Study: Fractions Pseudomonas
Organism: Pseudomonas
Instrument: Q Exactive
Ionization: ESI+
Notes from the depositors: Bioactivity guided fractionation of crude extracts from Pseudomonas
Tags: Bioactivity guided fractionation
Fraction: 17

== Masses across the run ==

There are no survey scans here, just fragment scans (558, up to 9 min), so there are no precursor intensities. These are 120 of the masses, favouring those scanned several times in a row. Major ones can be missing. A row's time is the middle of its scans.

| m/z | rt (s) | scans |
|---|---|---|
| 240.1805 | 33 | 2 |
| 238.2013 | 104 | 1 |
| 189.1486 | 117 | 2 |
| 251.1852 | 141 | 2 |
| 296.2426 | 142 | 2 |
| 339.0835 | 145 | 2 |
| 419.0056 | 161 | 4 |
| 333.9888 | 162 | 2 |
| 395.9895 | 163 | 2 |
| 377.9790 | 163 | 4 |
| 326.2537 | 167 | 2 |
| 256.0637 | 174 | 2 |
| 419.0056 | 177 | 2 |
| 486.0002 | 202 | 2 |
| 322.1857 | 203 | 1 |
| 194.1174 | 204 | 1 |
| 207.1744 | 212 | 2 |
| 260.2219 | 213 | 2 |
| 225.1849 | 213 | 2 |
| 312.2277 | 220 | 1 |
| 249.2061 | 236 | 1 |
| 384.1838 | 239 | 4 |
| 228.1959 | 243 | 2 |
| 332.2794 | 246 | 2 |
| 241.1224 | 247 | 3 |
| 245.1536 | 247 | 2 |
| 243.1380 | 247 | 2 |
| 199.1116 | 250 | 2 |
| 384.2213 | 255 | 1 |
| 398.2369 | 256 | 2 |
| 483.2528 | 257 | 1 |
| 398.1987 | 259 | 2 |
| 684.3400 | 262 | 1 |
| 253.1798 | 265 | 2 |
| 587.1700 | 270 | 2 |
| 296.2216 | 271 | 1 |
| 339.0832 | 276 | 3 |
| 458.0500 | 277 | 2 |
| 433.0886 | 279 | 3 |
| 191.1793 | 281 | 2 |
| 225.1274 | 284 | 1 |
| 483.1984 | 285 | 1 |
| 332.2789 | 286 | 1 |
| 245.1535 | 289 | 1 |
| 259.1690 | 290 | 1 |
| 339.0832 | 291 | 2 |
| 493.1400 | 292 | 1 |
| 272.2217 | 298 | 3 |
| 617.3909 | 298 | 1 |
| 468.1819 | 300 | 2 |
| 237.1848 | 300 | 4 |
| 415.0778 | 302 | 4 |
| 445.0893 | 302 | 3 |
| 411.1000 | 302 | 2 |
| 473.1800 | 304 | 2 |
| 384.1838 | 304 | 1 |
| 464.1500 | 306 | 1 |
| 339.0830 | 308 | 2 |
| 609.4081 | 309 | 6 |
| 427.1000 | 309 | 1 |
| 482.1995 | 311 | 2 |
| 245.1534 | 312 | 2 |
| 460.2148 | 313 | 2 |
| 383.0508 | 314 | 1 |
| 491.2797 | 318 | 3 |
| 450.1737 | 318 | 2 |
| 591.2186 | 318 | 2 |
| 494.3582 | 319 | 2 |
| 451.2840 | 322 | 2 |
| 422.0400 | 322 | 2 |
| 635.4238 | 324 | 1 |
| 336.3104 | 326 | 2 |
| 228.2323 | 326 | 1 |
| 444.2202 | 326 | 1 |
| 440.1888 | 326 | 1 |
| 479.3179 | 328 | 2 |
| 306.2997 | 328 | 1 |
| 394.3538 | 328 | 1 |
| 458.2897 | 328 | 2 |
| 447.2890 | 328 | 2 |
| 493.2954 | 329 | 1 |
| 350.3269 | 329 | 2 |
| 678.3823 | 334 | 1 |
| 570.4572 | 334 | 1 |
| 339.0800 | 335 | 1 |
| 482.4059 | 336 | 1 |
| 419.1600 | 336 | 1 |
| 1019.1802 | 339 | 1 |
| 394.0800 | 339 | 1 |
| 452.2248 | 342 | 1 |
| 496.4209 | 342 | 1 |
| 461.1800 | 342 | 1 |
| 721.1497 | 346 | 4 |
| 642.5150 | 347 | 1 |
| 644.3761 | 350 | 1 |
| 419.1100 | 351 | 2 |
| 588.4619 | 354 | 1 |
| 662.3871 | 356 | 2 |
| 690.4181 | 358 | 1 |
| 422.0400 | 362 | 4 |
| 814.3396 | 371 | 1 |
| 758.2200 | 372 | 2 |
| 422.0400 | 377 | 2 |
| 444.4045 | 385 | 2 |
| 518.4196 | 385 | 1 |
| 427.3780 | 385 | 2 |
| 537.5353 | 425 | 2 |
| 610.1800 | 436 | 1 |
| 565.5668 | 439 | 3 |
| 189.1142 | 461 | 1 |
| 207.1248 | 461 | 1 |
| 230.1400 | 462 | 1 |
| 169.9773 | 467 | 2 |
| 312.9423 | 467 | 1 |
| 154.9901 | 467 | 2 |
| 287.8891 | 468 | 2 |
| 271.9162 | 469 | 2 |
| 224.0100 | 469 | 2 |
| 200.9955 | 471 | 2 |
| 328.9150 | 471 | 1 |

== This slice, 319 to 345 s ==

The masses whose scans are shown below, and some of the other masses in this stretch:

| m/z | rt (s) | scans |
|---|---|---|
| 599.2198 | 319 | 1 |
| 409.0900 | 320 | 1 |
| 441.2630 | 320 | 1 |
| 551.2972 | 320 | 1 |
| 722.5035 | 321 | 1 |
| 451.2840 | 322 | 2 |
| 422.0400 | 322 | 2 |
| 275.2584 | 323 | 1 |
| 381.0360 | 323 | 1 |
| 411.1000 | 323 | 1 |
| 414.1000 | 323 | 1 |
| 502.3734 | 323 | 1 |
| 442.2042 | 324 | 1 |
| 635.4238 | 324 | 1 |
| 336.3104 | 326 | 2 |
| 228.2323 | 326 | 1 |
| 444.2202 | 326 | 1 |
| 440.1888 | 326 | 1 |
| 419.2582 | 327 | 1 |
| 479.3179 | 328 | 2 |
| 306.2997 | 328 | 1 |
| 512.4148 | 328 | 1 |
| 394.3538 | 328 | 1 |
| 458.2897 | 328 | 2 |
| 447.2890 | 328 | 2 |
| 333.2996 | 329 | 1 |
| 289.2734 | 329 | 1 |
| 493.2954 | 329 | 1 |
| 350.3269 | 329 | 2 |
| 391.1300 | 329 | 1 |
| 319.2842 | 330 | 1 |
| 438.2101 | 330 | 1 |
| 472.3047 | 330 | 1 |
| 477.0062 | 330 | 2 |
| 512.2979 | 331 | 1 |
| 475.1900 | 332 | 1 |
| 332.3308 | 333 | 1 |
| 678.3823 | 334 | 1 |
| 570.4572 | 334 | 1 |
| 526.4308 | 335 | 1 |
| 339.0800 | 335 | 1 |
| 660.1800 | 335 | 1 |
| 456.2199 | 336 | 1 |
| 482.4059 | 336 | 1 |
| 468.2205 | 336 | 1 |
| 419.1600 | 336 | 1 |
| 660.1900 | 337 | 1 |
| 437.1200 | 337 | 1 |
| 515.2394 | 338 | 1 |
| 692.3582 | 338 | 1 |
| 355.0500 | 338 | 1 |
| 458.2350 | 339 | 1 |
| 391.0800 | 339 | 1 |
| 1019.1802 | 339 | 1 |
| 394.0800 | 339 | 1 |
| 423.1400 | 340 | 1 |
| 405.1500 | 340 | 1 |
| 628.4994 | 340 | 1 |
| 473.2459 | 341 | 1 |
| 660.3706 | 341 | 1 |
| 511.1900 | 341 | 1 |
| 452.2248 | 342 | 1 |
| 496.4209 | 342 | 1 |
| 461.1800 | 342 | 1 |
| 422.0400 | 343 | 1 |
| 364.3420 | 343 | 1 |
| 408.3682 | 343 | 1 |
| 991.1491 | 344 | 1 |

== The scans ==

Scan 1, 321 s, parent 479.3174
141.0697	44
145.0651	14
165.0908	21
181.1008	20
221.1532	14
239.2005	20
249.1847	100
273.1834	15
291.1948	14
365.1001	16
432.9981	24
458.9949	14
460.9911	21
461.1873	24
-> Tentative composition C31H43O4+.
Assigned peaks: m/z 141.0697 C11H9+ | m/z 145.0651 C10H9O+ | m/z 165.0908 C10H13O2+ | m/z 181.1008 C14H13+ | m/z 221.1532 C14H21O2+ | m/z 239.2005 C15H27O2+ | m/z 249.1847 C16H25O2+ | m/z 273.1834 C18H25O2+ | m/z 291.1948 C18H27O3+ (C13H16O lost)

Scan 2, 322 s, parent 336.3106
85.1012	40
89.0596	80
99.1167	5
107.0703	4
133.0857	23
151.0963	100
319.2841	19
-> [M+NH4]+ of C18H38O4; probably Triethylene Glycol Monododecyl Ether, CCCCCCCCCCCCOCCOCCOCCO or a near isomer. Class: Organooxygen compounds.
Assigned peaks: m/z 85.1012 C6H13+ | m/z 99.1167 C7H15+ | m/z 107.0703 C4H11O3+ | m/z 151.0963 C6H15O4+ (C12H27N lost) | m/z 319.2841 C18H39O4+ (NH3 lost)

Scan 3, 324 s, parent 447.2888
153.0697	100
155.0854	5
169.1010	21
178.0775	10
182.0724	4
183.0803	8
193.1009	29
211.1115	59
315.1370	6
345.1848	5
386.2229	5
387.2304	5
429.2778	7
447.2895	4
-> Formula only (level 4): ion C30H39O3+; adduct uncertain.
Assigned peaks: m/z 153.0697 C12H9+ | m/z 155.0854 C12H11+ | m/z 169.1010 C13H13+ | m/z 178.0775 C14H10+• | m/z 183.0803 C13H11O+ | m/z 193.1009 C15H13+ | m/z 211.1115 C15H15O+ | m/z 345.1848 C24H25O2+ (C6H14O lost) | m/z 387.2304 C27H31O2+ (C3H8O lost) | m/z 429.2778 C30H37O2+ (H2O lost) | m/z 447.2895 C30H39O3+ (precursor)

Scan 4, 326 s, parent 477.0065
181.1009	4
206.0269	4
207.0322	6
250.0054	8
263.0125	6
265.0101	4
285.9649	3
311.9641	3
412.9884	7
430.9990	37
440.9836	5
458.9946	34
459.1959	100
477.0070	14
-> Precursor loses H2O to 458.9946, CH2O2 to 430.9990. No formula scored well. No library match.

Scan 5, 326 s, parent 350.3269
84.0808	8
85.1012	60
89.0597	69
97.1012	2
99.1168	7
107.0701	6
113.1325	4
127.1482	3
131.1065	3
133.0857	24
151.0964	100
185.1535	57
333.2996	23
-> [M+NH4]+ of C19H40O4; a weak lead is 2-[2-(2-tridecoxyethoxy)ethoxy]ethanol, CCCCCCCCCCCCCOCCOCCOCCO or something close to it. Class: Organooxygen compounds.
Assigned peaks: m/z 85.1012 C6H13+ | m/z 99.1168 C7H15+ | m/z 107.0701 C4H11O3+ | m/z 151.0964 C6H15O4+ (C13H29N lost) | m/z 185.1535 C11H21O2+ | m/z 333.2996 C19H41O4+ (NH3 lost)

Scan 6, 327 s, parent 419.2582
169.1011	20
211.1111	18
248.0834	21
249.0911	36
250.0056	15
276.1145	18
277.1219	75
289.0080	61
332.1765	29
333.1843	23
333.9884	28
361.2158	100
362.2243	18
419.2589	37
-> Tentative composition C28H35O3+.
Assigned peaks: m/z 169.1011 C13H13+ | m/z 211.1111 C15H15O+ | m/z 248.0834 C17H12O2+• | m/z 249.0911 C17H13O2+ (C11H22O lost) | m/z 276.1145 C19H16O2+• | m/z 277.1219 C19H17O2+ (C9H18O lost) | m/z 332.1765 C23H24O2+• | m/z 333.1843 C23H25O2+ (C5H10O lost) | m/z 361.2158 C25H29O2+ (C3H6O lost) | m/z 362.2243 C25H30O2+• | m/z 419.2589 C28H35O3+ (precursor)

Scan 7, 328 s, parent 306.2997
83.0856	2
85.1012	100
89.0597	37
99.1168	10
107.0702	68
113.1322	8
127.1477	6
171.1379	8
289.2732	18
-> Likely formula C17H36O3 ([M+NH4]+, ion C17H40NO3+). Class: Organooxygen compounds.
Structure candidates for C17H36O3 [M+NH4]+, most likely first: 2-(2-tridecoxyethoxy)ethanol, CCCCCCCCCCCCCOCCOCCO: 0.16 | 2-[2-(11-methyldodecoxy)ethoxy]ethanol, CC(C)CCCCCCCCCCOCCOCCO: 0.08 | CCC(C)CCCCCCCCCOCCOCCO (in silico): 0.03 | not listed: 0.73
Assigned peaks: m/z 85.1012 C6H13+ | m/z 99.1168 C7H15+ | m/z 107.0702 C4H11O3+ (C13H29N lost) | m/z 113.1322 C8H17+ | m/z 127.1477 C9H19+ | m/z 289.2732 C17H37O3+ (NH3 lost)

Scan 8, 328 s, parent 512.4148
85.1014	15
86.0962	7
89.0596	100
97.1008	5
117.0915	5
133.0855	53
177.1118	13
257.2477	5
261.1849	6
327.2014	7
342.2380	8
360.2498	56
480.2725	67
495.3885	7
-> Tentative composition C26H58NO8+.
Structure candidates for C26H54O8 [M+NH4]+, most likely first: Dodecylheptaglycol, CCCCCCCCCCCCOCCOCCOCCOCCOCCOCCOCCO: 0.35 | not listed: 0.65
Assigned peaks: m/z 85.1014 C6H13+ | m/z 89.0596 C4H9O2+ | m/z 97.1008 C7H13+ | m/z 117.0915 C6H13O2+ | m/z 133.0855 C6H13O3+ | m/z 177.1118 C8H17O4+ | m/z 257.2477 C16H33O2+ | m/z 261.1849 C17H25O2+ | m/z 327.2014 C14H31O8+ (C12H27N lost) | m/z 495.3885 C26H55O8+ (NH3 lost)

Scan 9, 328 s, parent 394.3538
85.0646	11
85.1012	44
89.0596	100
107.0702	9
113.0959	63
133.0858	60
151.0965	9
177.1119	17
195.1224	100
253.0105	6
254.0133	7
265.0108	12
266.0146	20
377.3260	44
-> Likely formula C21H44O5 ([M+NH4]+, ion C21H48NO5+). Class: Organooxygen compounds.
Structure candidates for C21H44O5 [M+NH4]+, most likely first: 2-[2-[2-(2-tridecoxyethoxy)ethoxy]ethoxy]ethanol, CCCCCCCCCCCCCOCCOCCOCCOCCO: 0.13 | 2-[2-[2-(2-tridecan-7-yloxyethoxy)ethoxy]ethoxy]ethanol, CCCCCCC(CCCCCC)OCCOCCOCCOCCO: 0.06 | CCCCCCCCCCCC(C)OCCOCCOCCOCCO (in silico): 0.04 | not listed: 0.77
Assigned peaks: m/z 85.0646 C5H9O+ | m/z 85.1012 C6H13+ | m/z 107.0702 C4H11O3+ | m/z 113.0959 C7H13O+ | m/z 151.0965 C6H15O4+ | m/z 195.1224 C8H19O5+ (C13H29N lost) | m/z 377.3260 C21H45O5+ (NH3 lost)

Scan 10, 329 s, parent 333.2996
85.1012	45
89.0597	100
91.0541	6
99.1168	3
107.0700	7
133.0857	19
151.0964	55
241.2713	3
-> Comes out with scan 5, and the two masses fit one molecule, C19H40O4, as [M+NH4]+ there and [M+H]+ here. So this ion is probably C19H41O4+.
Assigned peaks: m/z 85.1012 C6H13+ | m/z 91.0541 C7H7+ | m/z 107.0700 C4H11O3+ | m/z 151.0964 C6H15O4+ (C13H26 lost)

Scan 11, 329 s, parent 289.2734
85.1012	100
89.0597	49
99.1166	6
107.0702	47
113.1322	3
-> Appears at about the same time as scan 7, and together they fit one molecule, C17H36O3, as [M+NH4]+ there and [M+H]+ here. That would make the ion C17H37O3+.
Assigned peaks: m/z 85.1012 C6H13+ | m/z 99.1166 C7H15+ (C10H22O3 lost) | m/z 107.0702 C4H11O3+ (C13H26 lost)

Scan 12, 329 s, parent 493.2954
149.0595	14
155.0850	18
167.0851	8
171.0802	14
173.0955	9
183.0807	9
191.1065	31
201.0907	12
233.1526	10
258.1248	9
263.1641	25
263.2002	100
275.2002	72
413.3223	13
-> Tentative composition C31H41O5+. A better scan would help confirm this.
Assigned peaks: m/z 149.0595 C9H9O2+ | m/z 155.0850 C12H11+ | m/z 167.0851 C13H11+ | m/z 171.0802 C12H11O+ | m/z 173.0955 C12H13O+ | m/z 183.0807 C13H11O+ | m/z 191.1065 C12H15O2+ | m/z 201.0907 C13H13O2+ | m/z 233.1526 C15H21O2+ | m/z 263.1641 C16H23O3+ | m/z 263.2002 C17H27O2+ | m/z 275.2002 C18H27O2+

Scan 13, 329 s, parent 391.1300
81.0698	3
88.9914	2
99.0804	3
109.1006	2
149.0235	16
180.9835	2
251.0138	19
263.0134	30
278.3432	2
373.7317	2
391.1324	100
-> Fragments with one fitting formula: 109.1006 C8H13+, 99.0804 C6H11O+, 81.0698 C6H9+. No formula scored well. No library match.

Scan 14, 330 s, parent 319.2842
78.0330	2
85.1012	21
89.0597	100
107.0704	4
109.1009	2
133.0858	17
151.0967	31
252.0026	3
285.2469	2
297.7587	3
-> Comes out with scan 2, and together they fit one molecule, C18H38O4, as [M+NH4]+ there and [M+H]+ here. Level 3: C18H38O4 | [M+H]+ | Triethylene Glycol Monododecyl Ether or isomer | CCCCCCCCCCCCOCCOCCOCCO The spectrum does not place double bonds or branches.
Assigned peaks: m/z 85.1012 C6H13+ | m/z 107.0704 C4H11O3+ | m/z 151.0967 C6H15O4+ (C12H24 lost)

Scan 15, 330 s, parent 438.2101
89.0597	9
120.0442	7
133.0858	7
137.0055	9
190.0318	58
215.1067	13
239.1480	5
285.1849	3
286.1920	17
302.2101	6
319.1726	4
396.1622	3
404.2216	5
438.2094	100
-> Tentative composition C26H32NO3S+. This ion alone may not settle the call.
Assigned peaks: m/z 120.0442 C7H6NO+ | m/z 137.0055 C7H5OS+ | m/z 190.0318 C10H8NOS+ | m/z 215.1067 C14H15O2+ | m/z 285.1849 C19H25O2+ (C7H7NOS lost) | m/z 286.1920 C19H26O2+• | m/z 302.2101 C19H28NO2+ (C7H4OS lost) | m/z 319.1726 C19H27O2S+ (C7H5NO lost) | m/z 396.1622 C23H26NO3S+ (C3H6 lost) | m/z 404.2216 C26H30NO3+ (H2S lost) | m/z 438.2094 C26H32NO3S+ (precursor)

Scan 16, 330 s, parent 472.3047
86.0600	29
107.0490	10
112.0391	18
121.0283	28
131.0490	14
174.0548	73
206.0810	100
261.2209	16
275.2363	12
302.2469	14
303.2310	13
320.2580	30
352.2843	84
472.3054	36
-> Tentative composition C28H42NO5+.
Assigned peaks: m/z 86.0600 C4H8NO+ | m/z 107.0490 C7H7O+ | m/z 112.0391 C5H6NO2+ | m/z 121.0283 C7H5O2+ | m/z 131.0490 C9H7O+ | m/z 174.0548 C10H8NO2+ | m/z 206.0810 C11H12NO3+ | m/z 261.2209 C18H29O+ | m/z 275.2363 C19H31O+ (C9H11NO4 lost) | m/z 302.2469 C20H32NO+ (C8H10O4 lost) | m/z 303.2310 C20H31O2+ (C8H11NO3 lost) | m/z 320.2580 C20H34NO2+ (C8H8O3 lost) | m/z 352.2843 C21H38NO3+ (C7H4O2 lost) | m/z 472.3054 C28H42NO5+ (precursor)

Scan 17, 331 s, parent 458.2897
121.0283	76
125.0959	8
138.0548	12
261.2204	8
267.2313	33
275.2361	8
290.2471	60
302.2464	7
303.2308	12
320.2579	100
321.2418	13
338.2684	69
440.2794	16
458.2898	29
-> Composition C27H40NO5+; not identified further.
Assigned peaks: m/z 121.0283 C7H5O2+ | m/z 125.0959 C8H13O+ | m/z 138.0548 C7H8NO2+ | m/z 261.2204 C18H29O+ (C9H11NO4 lost) | m/z 267.2313 C17H31O2+ (C10H9NO3 lost) | m/z 275.2361 C19H31O+ (C8H9NO4 lost) | m/z 290.2471 C19H32NO+ (C8H8O4 lost) | m/z 302.2464 C20H32NO+ (C7H8O4 lost) | m/z 303.2308 C20H31O2+ (C7H9NO3 lost) | m/z 320.2579 C20H34NO2+ (C7H6O3 lost) | m/z 321.2418 C20H33O3+ (C7H7NO2 lost) | m/z 338.2684 C20H36NO3+ (C7H4O2 lost) | m/z 440.2794 C27H38NO4+ (H2O lost) | m/z 458.2898 C27H40NO5+ (precursor)

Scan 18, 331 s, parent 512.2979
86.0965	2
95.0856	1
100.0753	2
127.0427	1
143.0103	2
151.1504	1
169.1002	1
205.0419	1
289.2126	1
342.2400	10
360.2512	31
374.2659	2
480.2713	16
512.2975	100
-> Precursor loses CH4O to 480.2713. Fragments with one fitting formula: 86.0965 C5H12N+. Ranked ion formulas (unconfirmed): C28H43NNaO6+ 0.14. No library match.

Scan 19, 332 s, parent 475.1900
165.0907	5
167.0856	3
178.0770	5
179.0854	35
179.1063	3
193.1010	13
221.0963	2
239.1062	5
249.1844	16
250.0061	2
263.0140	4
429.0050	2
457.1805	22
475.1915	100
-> Precursor loses H2O to 457.1805. Ranked ion formulas (unconfirmed): C32H27O4+ 0.72; C20H31N2O11+ 0.15; C18H32N2NaO11+ 0.08. Under C32H27O4+: assigned ions: 457.1805 C32H25O3+, 239.1062 C16H15O2+, 221.0963 C16H13O+, 193.1010 C15H13+, 179.1063 C11H15O2+, 179.0854 C14H11+, 167.0856 C13H11+, 165.0907 C10H13O2+. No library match.

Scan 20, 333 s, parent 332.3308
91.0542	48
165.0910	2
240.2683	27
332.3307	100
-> [M]+ of C23H42N: Benzyl-dimethyl-tetradecylammonium, CCCCCCCCCCCCCC[N+](C)(C)Cc1ccccc1, or an isomer much like it. Class: Benzene and substituted derivatives.
Assigned peaks: m/z 91.0542 C7H7+ | m/z 240.2683 C16H34N+ (C7H8 lost) | m/z 332.3307 C23H42N+ (precursor)

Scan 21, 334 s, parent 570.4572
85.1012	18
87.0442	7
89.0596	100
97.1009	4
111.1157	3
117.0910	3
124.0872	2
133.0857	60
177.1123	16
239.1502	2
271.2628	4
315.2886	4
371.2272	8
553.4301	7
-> Level 3: related to the [M+NH4]+ ion of Polidocanol, CCCCCCCCCCCCOCCOCCOCCOCCOCCOCCOCCOCCOCCO, with -CH2O (-30.0106 Da). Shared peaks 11, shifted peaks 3. That gives C29H60O9 ([M+NH4]+). The scaffold is a hypothesis.
Assigned peaks: m/z 85.1012 C6H13+ | m/z 87.0442 C4H7O2+ | m/z 89.0596 C4H9O2+ | m/z 97.1009 C7H13+ | m/z 117.0910 C6H13O2+ | m/z 133.0857 C6H13O3+ | m/z 177.1123 C8H17O4+ | m/z 271.2628 C17H35O2+ | m/z 371.2272 C16H35O9+ (C13H29N lost) | m/z 553.4301 C29H61O9+ (NH3 lost)

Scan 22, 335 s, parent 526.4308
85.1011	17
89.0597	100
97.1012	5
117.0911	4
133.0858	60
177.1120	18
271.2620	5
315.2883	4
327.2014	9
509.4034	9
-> Likely formula C27H56O8 ([M+NH4]+, ion C27H60NO8+). Class: Organooxygen compounds.
Structure candidates for C27H56O8 [M+NH4]+, most likely first: CCCCCCCCCCCCCOCCOCCOCCOCCOCCOCCOCCO: 0.19 | CCCCCCCCCCCC(C)OCCOCCOCCOCCOCCOCCOCCO (in silico): 0.10 | not listed: 0.71
Assigned peaks: m/z 85.1011 C6H13+ | m/z 97.1012 C7H13+ | m/z 117.0911 C6H13O2+ | m/z 271.2620 C17H35O2+ | m/z 327.2014 C14H31O8+ (C13H29N lost) | m/z 509.4034 C27H57O8+ (NH3 lost)

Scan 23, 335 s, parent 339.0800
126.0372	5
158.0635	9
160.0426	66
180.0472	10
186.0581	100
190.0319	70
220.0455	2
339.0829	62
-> Ranked ion formulas (unconfirmed): C18H15N2O3S+ 0.72. Top candidate: [M+H]+ of C18H14N2O3S. Under C18H15N2O3S+: assigned product ions: 190.0319 C10H8NOS+, 180.0472 C9H10NOS+, 126.0372 C6H8NS+. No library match.

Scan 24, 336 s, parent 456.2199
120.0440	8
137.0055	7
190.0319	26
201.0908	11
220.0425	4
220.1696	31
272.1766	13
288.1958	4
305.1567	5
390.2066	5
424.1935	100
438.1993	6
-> Tentative composition C26H34NO4S+. A better scan would help confirm this.
Structure candidates for C26H33NO4S [M+H]+, most likely first: COc1ccc2scc(C(=O)NC3C(CC=CCCCC(=O)O)CC4CC3C4(C)C)c2c1 (in silico): 0.09 | CC(CCCc1ccccc1)C(O)C=CC1CCC(=O)N1CCCc1ccc(C(=O)O)s1: 0.03 | not listed: 0.88
Assigned peaks: m/z 120.0440 C7H6NO+ | m/z 137.0055 C7H5OS+ | m/z 190.0319 C10H8NOS+ | m/z 201.0908 C13H13O2+ | m/z 220.1696 C14H22NO+ | m/z 272.1766 C18H24O2+• | m/z 288.1958 C18H26NO2+ (C8H8O2S lost) | m/z 305.1567 C18H25O2S+ (C8H9NO2 lost) | m/z 390.2066 C25H28NO3+ | m/z 424.1935 C25H30NO3S+ (CH4O lost)

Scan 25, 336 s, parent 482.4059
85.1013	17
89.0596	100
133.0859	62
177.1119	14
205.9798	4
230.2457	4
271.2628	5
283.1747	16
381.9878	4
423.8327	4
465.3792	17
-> Likely formula C25H52O7 ([M+NH4]+, ion C25H56NO7+). Class: Organooxygen compounds.
Assigned peaks: m/z 85.1013 C6H13+ | m/z 283.1747 C12H27O7+ (C13H29N lost) | m/z 465.3792 C25H53O7+ (NH3 lost)

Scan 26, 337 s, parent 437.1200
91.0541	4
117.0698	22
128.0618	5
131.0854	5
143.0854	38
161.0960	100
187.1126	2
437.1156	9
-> Fragments with one fitting formula: 143.0854 C11H11+, 131.0854 C10H11+, 117.0698 C9H9+. Ranked ion formulas (unconfirmed): C20H25N2O5S2+ 0.28. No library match.

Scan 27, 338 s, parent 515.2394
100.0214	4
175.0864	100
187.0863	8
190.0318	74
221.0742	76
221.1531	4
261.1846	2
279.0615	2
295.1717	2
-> Ranked ion formulas (unconfirmed): C28H39N2O3S2+ 0.09. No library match.

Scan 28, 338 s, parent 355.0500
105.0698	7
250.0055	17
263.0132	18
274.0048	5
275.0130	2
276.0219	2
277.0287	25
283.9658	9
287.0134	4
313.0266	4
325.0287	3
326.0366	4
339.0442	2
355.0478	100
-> Fragments with one fitting formula: 105.0698 C8H9+. No formula scored well. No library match.

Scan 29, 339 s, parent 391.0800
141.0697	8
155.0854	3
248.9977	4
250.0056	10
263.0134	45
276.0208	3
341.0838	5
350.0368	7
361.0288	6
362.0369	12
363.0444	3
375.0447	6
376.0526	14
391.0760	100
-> Fragments with one fitting formula: 155.0854 C12H11+, 141.0697 C11H9+. No formula scored well. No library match.

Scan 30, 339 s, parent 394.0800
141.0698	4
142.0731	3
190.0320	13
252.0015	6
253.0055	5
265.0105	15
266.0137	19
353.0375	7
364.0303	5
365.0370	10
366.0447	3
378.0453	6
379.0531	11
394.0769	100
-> Fragments with one fitting formula: 141.0698 C11H9+. No formula scored well. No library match.

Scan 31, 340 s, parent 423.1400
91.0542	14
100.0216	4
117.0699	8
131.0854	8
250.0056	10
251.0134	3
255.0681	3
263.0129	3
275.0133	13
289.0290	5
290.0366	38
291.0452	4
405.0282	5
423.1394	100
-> Fragments with one fitting formula: 131.0854 C10H11+, 117.0699 C9H9+, 91.0542 C7H7+. No formula scored well. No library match.

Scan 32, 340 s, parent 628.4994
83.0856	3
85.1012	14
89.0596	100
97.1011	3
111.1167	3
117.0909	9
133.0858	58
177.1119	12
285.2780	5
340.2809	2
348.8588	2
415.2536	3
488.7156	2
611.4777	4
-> [M+NH4]+ of C32H66O10; a weak lead is CCCCCCCCCCCCCCOCCOCCOCCOCCOCCOCCOCCOCCOCCO or something close to it. Class: Organooxygen compounds.
Assigned peaks: m/z 85.1012 C6H13+ | m/z 89.0596 C4H9O2+ | m/z 117.0909 C6H13O2+ | m/z 133.0858 C6H13O3+ | m/z 177.1119 C8H17O4+ | m/z 285.2780 C18H37O2+

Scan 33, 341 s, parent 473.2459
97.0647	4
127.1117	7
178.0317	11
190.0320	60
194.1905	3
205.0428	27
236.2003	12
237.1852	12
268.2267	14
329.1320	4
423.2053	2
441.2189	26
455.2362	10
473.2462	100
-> Precursor loses H2O to 455.2362, CH4O to 441.2189. Ranked ion formulas (unconfirmed): C26H37N2O4S+ 0.64. Top candidate: [M+H]+ of C26H36N2O4S. Under C26H37N2O4S+: assigned product ions: 455.2362 C26H35N2O3S+, 441.2189 C25H33N2O3S+, 329.1320 C18H21N2O2S+, 268.2267 C16H30NO2+, 237.1852 C15H25O2+, 236.2003 C15H26NO+, 205.0428 C10H9N2OS+, 194.1905 C13H24N+, 190.0320 C10H8NOS+, 178.0317 C9H8NOS+, 127.1117 C8H15O+, 97.0647 C6H9O+. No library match.

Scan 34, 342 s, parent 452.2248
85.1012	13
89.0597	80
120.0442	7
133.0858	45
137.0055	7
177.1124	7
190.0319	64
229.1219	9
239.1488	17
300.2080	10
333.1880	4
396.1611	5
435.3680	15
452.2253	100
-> Fragments with one fitting formula: 133.0858 C6H13O3+, 89.0597 C4H9O2+, 85.1012 C6H13+. Ranked ion formulas (unconfirmed): C21H35NNaO8+ 0.11. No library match.

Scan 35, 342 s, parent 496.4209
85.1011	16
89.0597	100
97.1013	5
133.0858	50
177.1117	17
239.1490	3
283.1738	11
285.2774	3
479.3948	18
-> [M+NH4]+ of C26H54O7; a weak lead is 3,6,9,12,15,18-Hexaoxadotriacontan-1-ol, CCCCCCCCCCCCCCOCCOCCOCCOCCOCCOCCO or something close to it. Class: Organooxygen compounds.
Assigned peaks: m/z 85.1011 C6H13+ | m/z 97.1013 C7H13+ | m/z 283.1738 C12H27O7+ | m/z 479.3948 C26H55O7+ (NH3 lost)

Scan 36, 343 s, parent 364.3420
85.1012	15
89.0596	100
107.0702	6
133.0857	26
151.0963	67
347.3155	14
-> [M+NH4]+ of C20H42O4; a weak lead is 2-[2-(2-tetradecoxyethoxy)ethoxy]ethanol, CCCCCCCCCCCCCCOCCOCCOCCO or something close to it. Class: Organooxygen compounds.
Assigned peaks: m/z 85.1012 C6H13+ | m/z 107.0702 C4H11O3+ | m/z 151.0963 C6H15O4+ | m/z 347.3155 C20H43O4+ (NH3 lost)

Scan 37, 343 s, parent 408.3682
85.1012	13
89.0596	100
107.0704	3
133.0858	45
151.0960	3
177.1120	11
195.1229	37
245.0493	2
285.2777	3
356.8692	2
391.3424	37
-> [M+NH4]+ of C22H46O5; a weak lead is 2-[2-[2-(2-tetradecoxyethoxy)ethoxy]ethoxy]ethanol, CCCCCCCCCCCCCCOCCOCCOCCOCCO or something close to it. Class: Organooxygen compounds.
Assigned peaks: m/z 85.1012 C6H13+ | m/z 195.1229 C8H19O5+ | m/z 391.3424 C22H47O5+ (NH3 lost)

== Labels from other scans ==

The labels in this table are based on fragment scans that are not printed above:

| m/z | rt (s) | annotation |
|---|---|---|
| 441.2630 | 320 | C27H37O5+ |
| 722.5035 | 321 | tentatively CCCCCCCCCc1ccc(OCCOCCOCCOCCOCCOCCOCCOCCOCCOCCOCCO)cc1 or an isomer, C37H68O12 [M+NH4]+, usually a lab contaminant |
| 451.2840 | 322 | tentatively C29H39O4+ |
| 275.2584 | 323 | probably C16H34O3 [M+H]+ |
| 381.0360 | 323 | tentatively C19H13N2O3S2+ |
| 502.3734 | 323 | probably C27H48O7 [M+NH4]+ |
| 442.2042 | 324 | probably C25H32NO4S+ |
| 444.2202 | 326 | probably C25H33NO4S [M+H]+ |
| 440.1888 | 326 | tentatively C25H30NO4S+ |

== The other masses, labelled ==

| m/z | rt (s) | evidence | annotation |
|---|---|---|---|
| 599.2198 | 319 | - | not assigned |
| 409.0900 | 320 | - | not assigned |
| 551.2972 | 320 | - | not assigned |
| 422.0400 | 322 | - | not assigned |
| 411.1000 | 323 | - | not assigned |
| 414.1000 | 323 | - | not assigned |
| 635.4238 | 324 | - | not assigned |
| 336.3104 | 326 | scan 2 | likely Triethylene Glycol Monododecyl Ether or an isomer, C18H38O4 [M+NH4]+, usually a lab contaminant |
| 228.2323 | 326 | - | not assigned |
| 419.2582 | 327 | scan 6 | tentatively C28H35O3+ |
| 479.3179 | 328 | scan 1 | tentatively C31H43O4+ |
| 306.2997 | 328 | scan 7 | probably C17H36O3 [M+NH4]+ |
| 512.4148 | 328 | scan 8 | tentatively C26H58NO8+ |
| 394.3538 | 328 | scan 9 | probably C21H44O5 [M+NH4]+ |
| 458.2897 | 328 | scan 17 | C27H40NO5+ |
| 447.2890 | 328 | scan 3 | C30H39O3+ |
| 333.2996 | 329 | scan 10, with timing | probably [M+H]+ of the molecule that gives 350.3269 (tentatively 2-[2-(2-tridecoxyethoxy)ethoxy]ethanol or an isomer), usually a lab contaminant |
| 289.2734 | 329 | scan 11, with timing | probably [M+H]+ of the molecule that gives 306.2997 (C17H36O3) |
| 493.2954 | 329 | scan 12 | tentatively C31H41O5+ |
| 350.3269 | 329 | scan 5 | tentatively 2-[2-(2-tridecoxyethoxy)ethoxy]ethanol or an isomer, C19H40O4 [M+NH4]+, usually a lab contaminant |
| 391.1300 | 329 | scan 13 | not assigned |
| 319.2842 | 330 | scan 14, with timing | probably [M+H]+ of the molecule that gives 336.3104 (likely Triethylene Glycol Monododecyl Ether or an isomer), usually a lab contaminant |
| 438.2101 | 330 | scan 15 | tentatively C26H32NO3S+ |
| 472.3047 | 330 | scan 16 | tentatively C28H42NO5+ |
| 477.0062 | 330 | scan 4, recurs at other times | not assigned (perhaps background, or a peak's tail) |
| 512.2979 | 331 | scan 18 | not assigned |
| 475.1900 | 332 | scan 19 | not assigned |
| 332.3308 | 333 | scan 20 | Benzyl-dimethyl-tetradecylammonium or an isomer, C23H42N [M]+, usually a lab contaminant |
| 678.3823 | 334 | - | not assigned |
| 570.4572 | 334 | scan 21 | probably C29H60O9 [M+NH4]+ |
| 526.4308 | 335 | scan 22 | probably C27H56O8 [M+NH4]+ |
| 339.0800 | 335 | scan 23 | not assigned |
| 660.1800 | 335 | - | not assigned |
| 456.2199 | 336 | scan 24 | tentatively C26H34NO4S+ |
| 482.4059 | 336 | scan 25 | probably C25H52O7 [M+NH4]+ |
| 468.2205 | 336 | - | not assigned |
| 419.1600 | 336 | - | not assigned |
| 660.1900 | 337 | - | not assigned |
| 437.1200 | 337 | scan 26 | not assigned |
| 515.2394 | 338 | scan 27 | not assigned |
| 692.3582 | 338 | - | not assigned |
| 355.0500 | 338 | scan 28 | not assigned |
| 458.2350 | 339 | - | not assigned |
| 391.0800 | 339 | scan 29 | not assigned |
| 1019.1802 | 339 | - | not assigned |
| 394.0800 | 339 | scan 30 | not assigned |
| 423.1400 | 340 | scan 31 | not assigned |
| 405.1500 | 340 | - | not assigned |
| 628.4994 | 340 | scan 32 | tentatively CCCCCCCCCCCCCCOCCOCCOCCOCCOCCOCCOCCOCCOCCO or an isomer, C32H66O10 [M+NH4]+, usually a lab contaminant |
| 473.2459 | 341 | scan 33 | not assigned |
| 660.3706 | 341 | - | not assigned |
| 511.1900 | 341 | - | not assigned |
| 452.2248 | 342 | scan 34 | not assigned |
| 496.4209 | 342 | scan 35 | tentatively 3,6,9,12,15,18-Hexaoxadotriacontan-1-ol or an isomer, C26H54O7 [M+NH4]+, usually a lab contaminant |
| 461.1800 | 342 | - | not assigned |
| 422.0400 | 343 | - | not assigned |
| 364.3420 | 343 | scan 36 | tentatively 2-[2-(2-tetradecoxyethoxy)ethoxy]ethanol or an isomer, C20H42O4 [M+NH4]+, usually a lab contaminant |
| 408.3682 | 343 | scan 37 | tentatively 2-[2-[2-(2-tetradecoxyethoxy)ethoxy]ethoxy]ethanol or an isomer, C22H46O5 [M+NH4]+, usually a lab contaminant |
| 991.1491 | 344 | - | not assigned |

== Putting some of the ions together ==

- At 326 s, 2 masses probably come from one molecule, likely Triethylene Glycol Monododecyl Ether or an isomer (C18H38O4), usually a lab contaminant: 336.3104 [M+NH4]+ and 319.2842 [M+H]+.
- At 328 s, 2 masses probably come from one molecule, C17H36O3: 306.2997 [M+NH4]+ and 289.2734 [M+H]+.
- At 329 s, 2 masses probably come from one molecule, tentatively 2-[2-(2-tridecoxyethoxy)ethoxy]ethanol or an isomer (C19H40O4), usually a lab contaminant: 350.3269 [M+NH4]+ and 333.2996 [M+H]+.